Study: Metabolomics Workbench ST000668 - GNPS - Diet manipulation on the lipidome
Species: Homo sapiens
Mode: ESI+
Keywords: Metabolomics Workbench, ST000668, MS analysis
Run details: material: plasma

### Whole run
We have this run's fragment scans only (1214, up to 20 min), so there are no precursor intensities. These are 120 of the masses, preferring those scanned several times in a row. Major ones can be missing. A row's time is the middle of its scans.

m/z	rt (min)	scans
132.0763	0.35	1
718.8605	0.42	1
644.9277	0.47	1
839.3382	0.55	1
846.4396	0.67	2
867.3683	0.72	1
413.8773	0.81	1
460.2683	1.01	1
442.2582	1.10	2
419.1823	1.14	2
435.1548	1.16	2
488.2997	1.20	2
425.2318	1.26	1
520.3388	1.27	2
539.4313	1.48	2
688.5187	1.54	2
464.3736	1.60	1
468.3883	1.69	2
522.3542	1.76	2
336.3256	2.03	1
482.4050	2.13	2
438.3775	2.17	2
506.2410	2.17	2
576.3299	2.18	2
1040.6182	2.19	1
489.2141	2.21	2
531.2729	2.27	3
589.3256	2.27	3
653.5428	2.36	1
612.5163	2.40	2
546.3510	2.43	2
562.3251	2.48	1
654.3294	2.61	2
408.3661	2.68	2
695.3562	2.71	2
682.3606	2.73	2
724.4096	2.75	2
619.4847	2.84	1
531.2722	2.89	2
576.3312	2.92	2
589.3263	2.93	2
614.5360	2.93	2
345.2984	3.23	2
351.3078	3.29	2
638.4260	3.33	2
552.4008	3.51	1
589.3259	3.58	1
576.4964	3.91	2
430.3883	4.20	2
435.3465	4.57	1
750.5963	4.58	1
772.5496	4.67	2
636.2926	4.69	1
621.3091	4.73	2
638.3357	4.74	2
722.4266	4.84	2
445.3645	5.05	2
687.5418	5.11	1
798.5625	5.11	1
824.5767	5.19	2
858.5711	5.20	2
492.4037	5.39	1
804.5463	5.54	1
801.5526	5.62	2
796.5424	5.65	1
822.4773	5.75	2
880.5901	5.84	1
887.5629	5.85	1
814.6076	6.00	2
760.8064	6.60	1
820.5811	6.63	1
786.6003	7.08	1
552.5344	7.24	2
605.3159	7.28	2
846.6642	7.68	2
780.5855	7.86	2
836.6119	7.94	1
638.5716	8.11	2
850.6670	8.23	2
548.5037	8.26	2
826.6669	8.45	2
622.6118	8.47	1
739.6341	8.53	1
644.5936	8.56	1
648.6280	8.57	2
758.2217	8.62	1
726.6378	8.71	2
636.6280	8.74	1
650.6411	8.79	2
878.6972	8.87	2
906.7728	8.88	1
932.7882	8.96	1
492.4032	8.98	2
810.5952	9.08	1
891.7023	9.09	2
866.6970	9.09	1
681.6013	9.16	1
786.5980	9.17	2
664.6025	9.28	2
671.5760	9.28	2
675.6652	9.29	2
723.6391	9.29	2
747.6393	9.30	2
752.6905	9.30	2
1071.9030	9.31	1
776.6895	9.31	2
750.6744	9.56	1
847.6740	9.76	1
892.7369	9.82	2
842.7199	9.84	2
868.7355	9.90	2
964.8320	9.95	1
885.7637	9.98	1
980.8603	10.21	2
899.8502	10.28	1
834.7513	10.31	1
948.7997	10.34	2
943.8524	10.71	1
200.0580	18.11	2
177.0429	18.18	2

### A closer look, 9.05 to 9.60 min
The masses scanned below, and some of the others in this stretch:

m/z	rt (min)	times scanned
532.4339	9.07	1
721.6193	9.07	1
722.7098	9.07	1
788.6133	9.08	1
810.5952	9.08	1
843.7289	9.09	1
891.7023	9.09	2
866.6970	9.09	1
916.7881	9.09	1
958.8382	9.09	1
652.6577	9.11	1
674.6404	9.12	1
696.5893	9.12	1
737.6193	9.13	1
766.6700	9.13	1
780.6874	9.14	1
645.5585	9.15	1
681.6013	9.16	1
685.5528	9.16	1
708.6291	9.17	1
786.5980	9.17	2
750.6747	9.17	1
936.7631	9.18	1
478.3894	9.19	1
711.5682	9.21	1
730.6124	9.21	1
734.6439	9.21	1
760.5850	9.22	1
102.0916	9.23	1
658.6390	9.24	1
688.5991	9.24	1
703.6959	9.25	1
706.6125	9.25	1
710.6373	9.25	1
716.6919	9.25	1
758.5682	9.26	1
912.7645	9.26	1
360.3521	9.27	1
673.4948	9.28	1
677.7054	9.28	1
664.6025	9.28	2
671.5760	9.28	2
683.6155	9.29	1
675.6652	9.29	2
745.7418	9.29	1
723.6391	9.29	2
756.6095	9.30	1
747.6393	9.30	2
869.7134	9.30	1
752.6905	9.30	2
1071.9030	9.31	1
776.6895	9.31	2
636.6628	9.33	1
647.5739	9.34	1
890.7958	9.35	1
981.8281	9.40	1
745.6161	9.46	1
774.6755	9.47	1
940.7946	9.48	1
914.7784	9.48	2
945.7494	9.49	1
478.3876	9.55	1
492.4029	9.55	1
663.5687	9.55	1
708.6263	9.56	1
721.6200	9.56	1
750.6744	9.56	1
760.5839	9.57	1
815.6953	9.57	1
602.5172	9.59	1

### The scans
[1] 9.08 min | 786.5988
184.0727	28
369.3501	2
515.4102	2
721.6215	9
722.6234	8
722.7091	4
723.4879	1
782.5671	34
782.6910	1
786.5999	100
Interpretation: Lipid: PC 36:2 (C44H84NO8P, [M+H]+).
Peak assignments: 184.0727: C5H15NO4P+; 369.3501: C27H45+; 786.5999: C44H85NO8P+ (precursor)

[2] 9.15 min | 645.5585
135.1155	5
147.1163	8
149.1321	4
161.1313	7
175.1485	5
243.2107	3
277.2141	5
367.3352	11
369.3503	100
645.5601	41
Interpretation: Tentatively the lipid CE 18:4 (C45H72O2, [M+H]+). Estimated probability 0.60.
Peak assignments: 147.1163: C11H15+; 161.1313: C12H17+; 175.1485: C13H19+; 367.3352: C27H43+; 369.3503: C27H45+; 645.5601: C45H73O2+ (precursor)

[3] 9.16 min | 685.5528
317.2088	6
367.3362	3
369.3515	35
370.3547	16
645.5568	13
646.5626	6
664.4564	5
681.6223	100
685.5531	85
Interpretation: Best ion formula, uncertain: C45H74NaO3+. This scan alone may not settle the call.

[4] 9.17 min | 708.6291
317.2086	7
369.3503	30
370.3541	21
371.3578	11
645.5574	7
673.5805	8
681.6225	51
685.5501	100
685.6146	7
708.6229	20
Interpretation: C47H82NO3+; most likely C47H78O3 as [M+NH4]+. No structure assigned. Some main peaks are unassigned, so the spectrum may be mixed.

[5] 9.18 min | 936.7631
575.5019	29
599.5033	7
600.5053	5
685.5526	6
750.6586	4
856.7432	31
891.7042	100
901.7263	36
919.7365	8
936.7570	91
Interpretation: Precursor loses H2O + NH3 to 901.7263, C2H7N to 891.7042.

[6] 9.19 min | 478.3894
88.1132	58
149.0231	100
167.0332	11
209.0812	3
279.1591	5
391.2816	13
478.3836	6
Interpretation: Best ion formula, uncertain: C29H52NO4+. Estimated probability 0.83.
Peak assignments: 88.1132: C5H14N+; 149.0231: C8H5O3+; 167.0332: C8H7O4+; 279.1591: C16H23O4+; 391.2816: C24H39O4+; 478.3836: C29H52NO4+ (precursor)

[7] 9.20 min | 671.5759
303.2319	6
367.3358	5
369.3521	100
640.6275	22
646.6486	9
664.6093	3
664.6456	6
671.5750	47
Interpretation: Probably CE 20:5, C47H74O2, as [M+H]+. Estimated probability 0.72.
Peak assignments: 303.2319: C20H31O2+; 367.3358: C27H43+; 369.3521: C27H45+; 671.5750: C47H75O2+ (precursor)

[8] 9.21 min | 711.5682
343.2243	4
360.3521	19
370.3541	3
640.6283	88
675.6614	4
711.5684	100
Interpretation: Composition C47H76NaO3+; not identified further. Another ion of the same compound would help confirm this. Some main peaks are unassigned, so the spectrum may be mixed.

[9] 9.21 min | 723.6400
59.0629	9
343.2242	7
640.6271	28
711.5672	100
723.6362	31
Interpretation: Best ion formula, uncertain: C47H83N2O3+. Another ion of the same compound would help confirm this. Some main peaks are unassigned, so the spectrum may be mixed.

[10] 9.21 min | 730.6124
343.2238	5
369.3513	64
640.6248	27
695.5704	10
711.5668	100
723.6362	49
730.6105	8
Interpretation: Composition C49H80NO3+; not identified further. This scan alone may not settle the call. Some main peaks are unassigned, so the spectrum may be mixed.

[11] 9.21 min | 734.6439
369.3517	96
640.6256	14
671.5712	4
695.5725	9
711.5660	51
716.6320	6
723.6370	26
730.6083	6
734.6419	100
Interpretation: Tentatively the lipid CE 22:4;O (C49H80O3, [M+NH4]+). This scan alone may not settle the call. Estimated probability 0.53.
Peak assignments: 369.3517: C27H45+; 671.5712: C47H75O2+; 716.6320: C49H82NO2+; 734.6419: C49H84NO3+ (precursor)

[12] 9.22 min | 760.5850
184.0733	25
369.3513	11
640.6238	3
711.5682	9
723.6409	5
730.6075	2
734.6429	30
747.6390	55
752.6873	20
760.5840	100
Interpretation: Composition C42H83NO8P+; not identified further. This scan alone may not settle the call.

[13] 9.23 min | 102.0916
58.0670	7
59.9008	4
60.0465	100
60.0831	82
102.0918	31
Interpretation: Best ion formula, uncertain: C5H12NO+.

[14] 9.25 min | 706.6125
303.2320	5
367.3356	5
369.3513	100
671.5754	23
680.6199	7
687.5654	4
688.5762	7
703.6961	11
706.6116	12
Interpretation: Lipid CE 20:4;O (C47H76O3, [M+NH4]+); chains and positions are not fixed. Estimated probability 0.97.
Peak assignments: 303.2320: C20H31O2+; 367.3356: C27H43+; 369.3513: C27H45+; 671.5754: C47H75O2+; 706.6116: C47H80NO3+ (precursor)

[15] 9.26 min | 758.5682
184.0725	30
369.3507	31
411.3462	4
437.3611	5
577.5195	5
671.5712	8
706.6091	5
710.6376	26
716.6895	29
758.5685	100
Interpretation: phosphatidylcholine; PC 34:2; C42H80NO8P; [M+H]+. Only the total of carbons and double bonds is known.
Peak assignments: 184.0725: C5H15NO4P+; 369.3507: C27H45+; 411.3462: C25H47O4+; 437.3611: C27H49O4+; 577.5195: C37H69O4+; 671.5712: C40H80O5P+; 758.5685: C42H81NO8P+ (precursor)

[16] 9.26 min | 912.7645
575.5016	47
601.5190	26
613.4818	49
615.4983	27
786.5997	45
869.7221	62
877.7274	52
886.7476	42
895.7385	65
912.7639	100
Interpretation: Composition C57H102NO7+; not identified further. Estimated probability 0.93.
Peak assignments: 575.5016: C37H67O4+; 601.5190: C39H69O4+; 613.4818: C39H65O5+; 615.4983: C39H67O5+; 869.7221: C55H97O7+; 877.7274: C57H97O6+; 886.7476: C55H100NO7+; 895.7385: C57H99O7+; 912.7639: C57H102NO7+ (precursor)

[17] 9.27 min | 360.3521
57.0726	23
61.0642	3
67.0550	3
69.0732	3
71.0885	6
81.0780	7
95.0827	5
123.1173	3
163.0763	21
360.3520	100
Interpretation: Fragments with one fitting formula: 123.1173 C9H15+, 67.0550 C5H7+, 61.0642 C3H9O+.

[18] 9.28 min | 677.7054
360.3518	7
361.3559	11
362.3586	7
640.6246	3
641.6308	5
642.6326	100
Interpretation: Likely inorganic or metal-containing ion. Estimated probability 0.80.

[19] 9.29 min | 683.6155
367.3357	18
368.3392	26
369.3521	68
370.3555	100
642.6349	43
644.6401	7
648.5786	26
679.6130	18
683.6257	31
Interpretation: Best ion formula, uncertain: C45H80NO3+. What was isolated is the M+1 isotope of that ion.

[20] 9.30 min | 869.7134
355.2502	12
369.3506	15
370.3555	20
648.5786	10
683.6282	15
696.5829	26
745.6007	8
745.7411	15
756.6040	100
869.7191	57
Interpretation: Best ion formula, uncertain: C53H98NaO7+. Another ion of the same compound would help confirm this.

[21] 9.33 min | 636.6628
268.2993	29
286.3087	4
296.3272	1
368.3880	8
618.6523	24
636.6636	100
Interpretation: Composition C42H86NO2+; not identified further. Estimated probability 1.00.
Peak assignments: 268.2993: C18H38N+; 286.3087: C18H40NO+; 368.3880: C24H50NO+; 618.6523: C42H84NO+; 636.6636: C42H86NO2+ (precursor)

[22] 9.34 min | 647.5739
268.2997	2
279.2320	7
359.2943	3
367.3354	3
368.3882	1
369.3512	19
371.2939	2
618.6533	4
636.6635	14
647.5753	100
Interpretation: C45H75O2+; most likely C45H74O2 as [M+H]+. No structure assigned. Estimated probability 0.76.
Peak assignments: 279.2320: C18H31O2+; 359.2943: C24H39O2+; 367.3354: C27H43+; 369.3512: C27H45+; 371.2939: C25H39O2+; 647.5753: C45H75O2+ (precursor)

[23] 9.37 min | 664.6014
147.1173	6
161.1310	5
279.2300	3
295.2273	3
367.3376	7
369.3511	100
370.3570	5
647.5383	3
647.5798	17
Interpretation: Comes out with scan 22, and the two masses fit one molecule, C45H74O2, as [M+H]+ there and [M+NH4]+ here. Fragments are those of a cholesteryl ester. Mass fits CE 18:3, C45H74O2, as [M+NH4]+.
Peak assignments: 147.1173: C11H15+; 367.3376: C27H43+; 369.3511: C27H45+; 647.5798: C45H75O2+

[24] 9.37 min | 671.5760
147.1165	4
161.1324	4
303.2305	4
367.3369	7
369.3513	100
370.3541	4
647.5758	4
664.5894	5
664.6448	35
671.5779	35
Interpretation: Appears at about the same time as scan 14, and together they fit one molecule, C47H76O3, as [M+NH4]+ there and [M+H-H2O]+ here. Going by this scan only: Tentatively the lipid CE 20:5 (C47H74O2, [M+H]+). Estimated probability 0.61.
Peak assignments: 147.1165: C11H15+; 367.3369: C27H43+; 369.3513: C27H45+; 671.5779: C47H75O2+ (precursor)

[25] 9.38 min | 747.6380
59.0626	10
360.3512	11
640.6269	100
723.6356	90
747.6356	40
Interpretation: Candidate ion formulas, none certain: C42H88N2O6P+, score 0.11.

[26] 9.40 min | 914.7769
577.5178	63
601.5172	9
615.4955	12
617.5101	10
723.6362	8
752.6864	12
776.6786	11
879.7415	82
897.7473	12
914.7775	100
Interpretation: Best ion formula, uncertain: C57H104NO7+.
Peak assignments: 577.5178: C37H69O4+; 601.5172: C39H69O4+; 615.4955: C39H67O5+; 617.5101: C39H69O5+; 752.6864: C50H90NO3+; 776.6786: C48H90NO6+; 879.7415: C57H99O6+; 914.7775: C57H104NO7+ (precursor)

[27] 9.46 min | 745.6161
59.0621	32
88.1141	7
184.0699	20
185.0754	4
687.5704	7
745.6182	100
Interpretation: Best ion formula, uncertain: C42H86N2O6P+.

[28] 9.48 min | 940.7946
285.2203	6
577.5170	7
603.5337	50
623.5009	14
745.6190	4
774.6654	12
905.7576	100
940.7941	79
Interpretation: Best ion formula, uncertain: C59H106NO7+.
Peak assignments: 285.2203: C20H29O+; 577.5170: C37H69O4+; 603.5337: C39H71O4+; 623.5009: C41H67O4+; 774.6654: C48H88NO6+; 905.7576: C59H101O6+; 940.7941: C59H106NO7+ (precursor)

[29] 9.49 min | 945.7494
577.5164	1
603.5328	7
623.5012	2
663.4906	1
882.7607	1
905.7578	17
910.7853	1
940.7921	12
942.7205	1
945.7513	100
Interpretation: Best ion formula, uncertain: C59H102NaO7+.

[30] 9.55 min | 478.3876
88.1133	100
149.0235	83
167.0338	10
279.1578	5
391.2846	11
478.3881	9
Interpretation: Best ion formula, uncertain: C29H52NO4+. Possibly formed in the source.

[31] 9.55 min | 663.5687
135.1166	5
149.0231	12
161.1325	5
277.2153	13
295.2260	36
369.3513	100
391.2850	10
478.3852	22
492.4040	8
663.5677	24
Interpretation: C45H75O3+; most likely C45H74O3 as [M+H]+. No structure assigned. Estimated probability 0.95.
Peak assignments: 135.1166: C10H15+; 149.0231: C8H5O3+; 161.1325: C12H17+; 277.2153: C18H29O2+; 295.2260: C18H31O3+; 369.3513: C27H45+; 663.5677: C45H75O3+ (precursor)

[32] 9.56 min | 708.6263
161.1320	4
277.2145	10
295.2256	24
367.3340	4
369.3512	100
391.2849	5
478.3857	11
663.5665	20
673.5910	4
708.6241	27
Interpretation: [M+NH4]+ of C47H78O3; a weak lead is CCCCCc1oc(CCCCCCCCC(=O)OC2CCC3(C)C(=CCC4C3CCC3(C)C(C(C)CCCC(C)C)CCC43)C2)c(C)c1C or something close to it. Estimated probability 0.52.
Chance of each structure for C47H78O3 [M+NH4]+: CCCCCc1oc(CCCCCCCCC(=O)OC2CCC3(C)C(=CCC4C3CCC3(C)C(C(C)CCCC(C)C)CCC43)C2)c(C)c1C 0.06; CCCCCCc1cc(C)c(CCCCCCCCC(=O)OC2CCC3(C)C(=CCC4C3CCC3(C)C(C(C)CCCC(C)C)CCC43)C2)o1 0.06; CCCc1oc(CCCCCCCCCCC(=O)OC2CCC3(C)C(=CCC4C3CCC3(C)C(C(C)CCCC(C)C)CCC43)C2)c(C)c1C 0.04; not listed 0.84
Peak assignments: 277.2145: C18H29O2+; 295.2256: C18H31O3+; 369.3512: C27H45+; 663.5665: C45H75O3+; 708.6241: C47H82NO3+ (precursor)

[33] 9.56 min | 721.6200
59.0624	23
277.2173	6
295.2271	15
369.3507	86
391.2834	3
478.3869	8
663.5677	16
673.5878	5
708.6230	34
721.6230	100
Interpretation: Best ion formula, uncertain: C47H81N2O3+. Another ion of the same compound would help confirm this. Estimated probability 0.51.
Peak assignments: 277.2173: C18H29O2+; 295.2271: C18H31O3+; 369.3507: C27H45+; 663.5677: C45H75O3+; 721.6230: C47H81N2O3+ (precursor)

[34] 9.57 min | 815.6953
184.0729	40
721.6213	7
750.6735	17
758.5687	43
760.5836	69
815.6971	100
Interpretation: [M+H]+ of SM 42:1;O2, C47H95N2O6P (rule-based lipid annotation).
Peak assignments: 184.0729: C5H15NO4P+; 750.6735: C43H93NO6P+; 815.6971: C47H96N2O6P+ (precursor)

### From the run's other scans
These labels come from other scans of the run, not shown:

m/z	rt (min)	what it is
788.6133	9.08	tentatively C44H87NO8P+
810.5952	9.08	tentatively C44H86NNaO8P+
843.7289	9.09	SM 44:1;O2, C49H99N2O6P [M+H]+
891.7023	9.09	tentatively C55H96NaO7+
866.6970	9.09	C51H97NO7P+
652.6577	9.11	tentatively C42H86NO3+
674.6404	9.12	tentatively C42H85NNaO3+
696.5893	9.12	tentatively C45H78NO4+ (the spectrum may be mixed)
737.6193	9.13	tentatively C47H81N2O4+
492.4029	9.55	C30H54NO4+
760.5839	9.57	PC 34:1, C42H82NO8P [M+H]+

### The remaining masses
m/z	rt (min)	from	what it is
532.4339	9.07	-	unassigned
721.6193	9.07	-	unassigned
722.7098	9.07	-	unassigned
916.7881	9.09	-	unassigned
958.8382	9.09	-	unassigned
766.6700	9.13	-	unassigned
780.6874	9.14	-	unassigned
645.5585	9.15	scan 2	tentatively CE 18:4, C45H72O2 [M+H]+
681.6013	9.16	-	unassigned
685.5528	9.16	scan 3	tentatively C45H74NaO3+
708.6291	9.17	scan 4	probably C47H78O3 [M+NH4]+ (the spectrum may be mixed)
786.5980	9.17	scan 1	PC 36:2, C44H84NO8P [M+H]+
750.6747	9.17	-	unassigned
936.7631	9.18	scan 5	unassigned
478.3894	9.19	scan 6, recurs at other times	tentatively C29H52NO4+ (perhaps background, or a peak's tail)
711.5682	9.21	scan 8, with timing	probably [M+Na]+ of the molecule that gives 706.6125 (CE 20:4;O)
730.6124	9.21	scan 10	probably C49H80NO3+ (the spectrum may be mixed)
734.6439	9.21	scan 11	tentatively CE 22:4;O, C49H80O3 [M+NH4]+
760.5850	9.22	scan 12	probably C42H83NO8P+
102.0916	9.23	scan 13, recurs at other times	tentatively C5H12NO+ (perhaps background, or a peak's tail)
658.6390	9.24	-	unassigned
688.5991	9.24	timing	probably [M+NH4]+ of the molecule that gives 671.5760 (likely CE 20:5)
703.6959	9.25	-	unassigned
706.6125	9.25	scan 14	CE 20:4;O, C47H76O3 [M+NH4]+
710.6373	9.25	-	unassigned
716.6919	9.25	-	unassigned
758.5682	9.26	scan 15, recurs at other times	PC 34:2, C42H80NO8P [M+H]+ (perhaps background, or a peak's tail)
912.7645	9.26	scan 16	C57H102NO7+
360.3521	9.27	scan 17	unassigned
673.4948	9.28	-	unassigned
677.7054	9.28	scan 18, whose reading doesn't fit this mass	unassigned
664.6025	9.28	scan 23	CE 18:3, C45H74O2 [M+NH4]+
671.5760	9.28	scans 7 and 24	likely CE 20:5, C47H74O2 [M+H]+
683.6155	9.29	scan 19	perhaps an isotope peak of C45H80NO3+
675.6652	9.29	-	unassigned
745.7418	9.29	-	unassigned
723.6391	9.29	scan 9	tentatively C47H83N2O3+ (the spectrum may be mixed)
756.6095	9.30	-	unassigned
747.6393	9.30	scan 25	unassigned
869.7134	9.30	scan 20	tentatively C53H98NaO7+
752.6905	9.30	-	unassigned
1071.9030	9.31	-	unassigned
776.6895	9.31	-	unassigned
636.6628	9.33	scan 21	C42H86NO2+
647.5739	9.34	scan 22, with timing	probably [M+H]+ of the molecule that gives 664.6025 (CE 18:3)
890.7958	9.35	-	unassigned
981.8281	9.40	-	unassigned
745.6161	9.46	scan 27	tentatively C42H86N2O6P+
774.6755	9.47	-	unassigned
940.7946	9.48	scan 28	tentatively C59H106NO7+
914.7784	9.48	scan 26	tentatively C57H104NO7+
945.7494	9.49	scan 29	tentatively C59H102NaO7+
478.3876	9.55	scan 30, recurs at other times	tentatively C29H52NO4+ (perhaps background, or a peak's tail)
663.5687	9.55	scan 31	probably C45H74O3 [M+H]+
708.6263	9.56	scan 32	tentatively CCCCCc1oc(CCCCCCCCC(=O)OC2CCC3(C)C(=CCC4C3CCC3(C)C(C(C)CCCC(C)C)CCC43)C2)c(C)c1C or an isomer, C47H78O3 [M+NH4]+
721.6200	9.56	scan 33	tentatively C47H81N2O3+
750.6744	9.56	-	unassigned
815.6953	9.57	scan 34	SM 42:1;O2, C47H95N2O6P [M+H]+
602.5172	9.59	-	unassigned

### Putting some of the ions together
- At 9.25 min, 2 masses probably come from one molecule, CE 20:4;O (C47H76O3): 706.6125 [M+NH4]+ and 711.5682 [M+Na]+.
- At 9.28 min, 2 masses probably come from one molecule, CE 18:3 (C45H74O2): 664.6025 [M+NH4]+ and 647.5739 [M+H]+.
- At 9.28 min, 2 masses probably come from one molecule, likely CE 20:5 (C47H74O2): 671.5760 [M+H]+ and 688.5991 [M+NH4]+.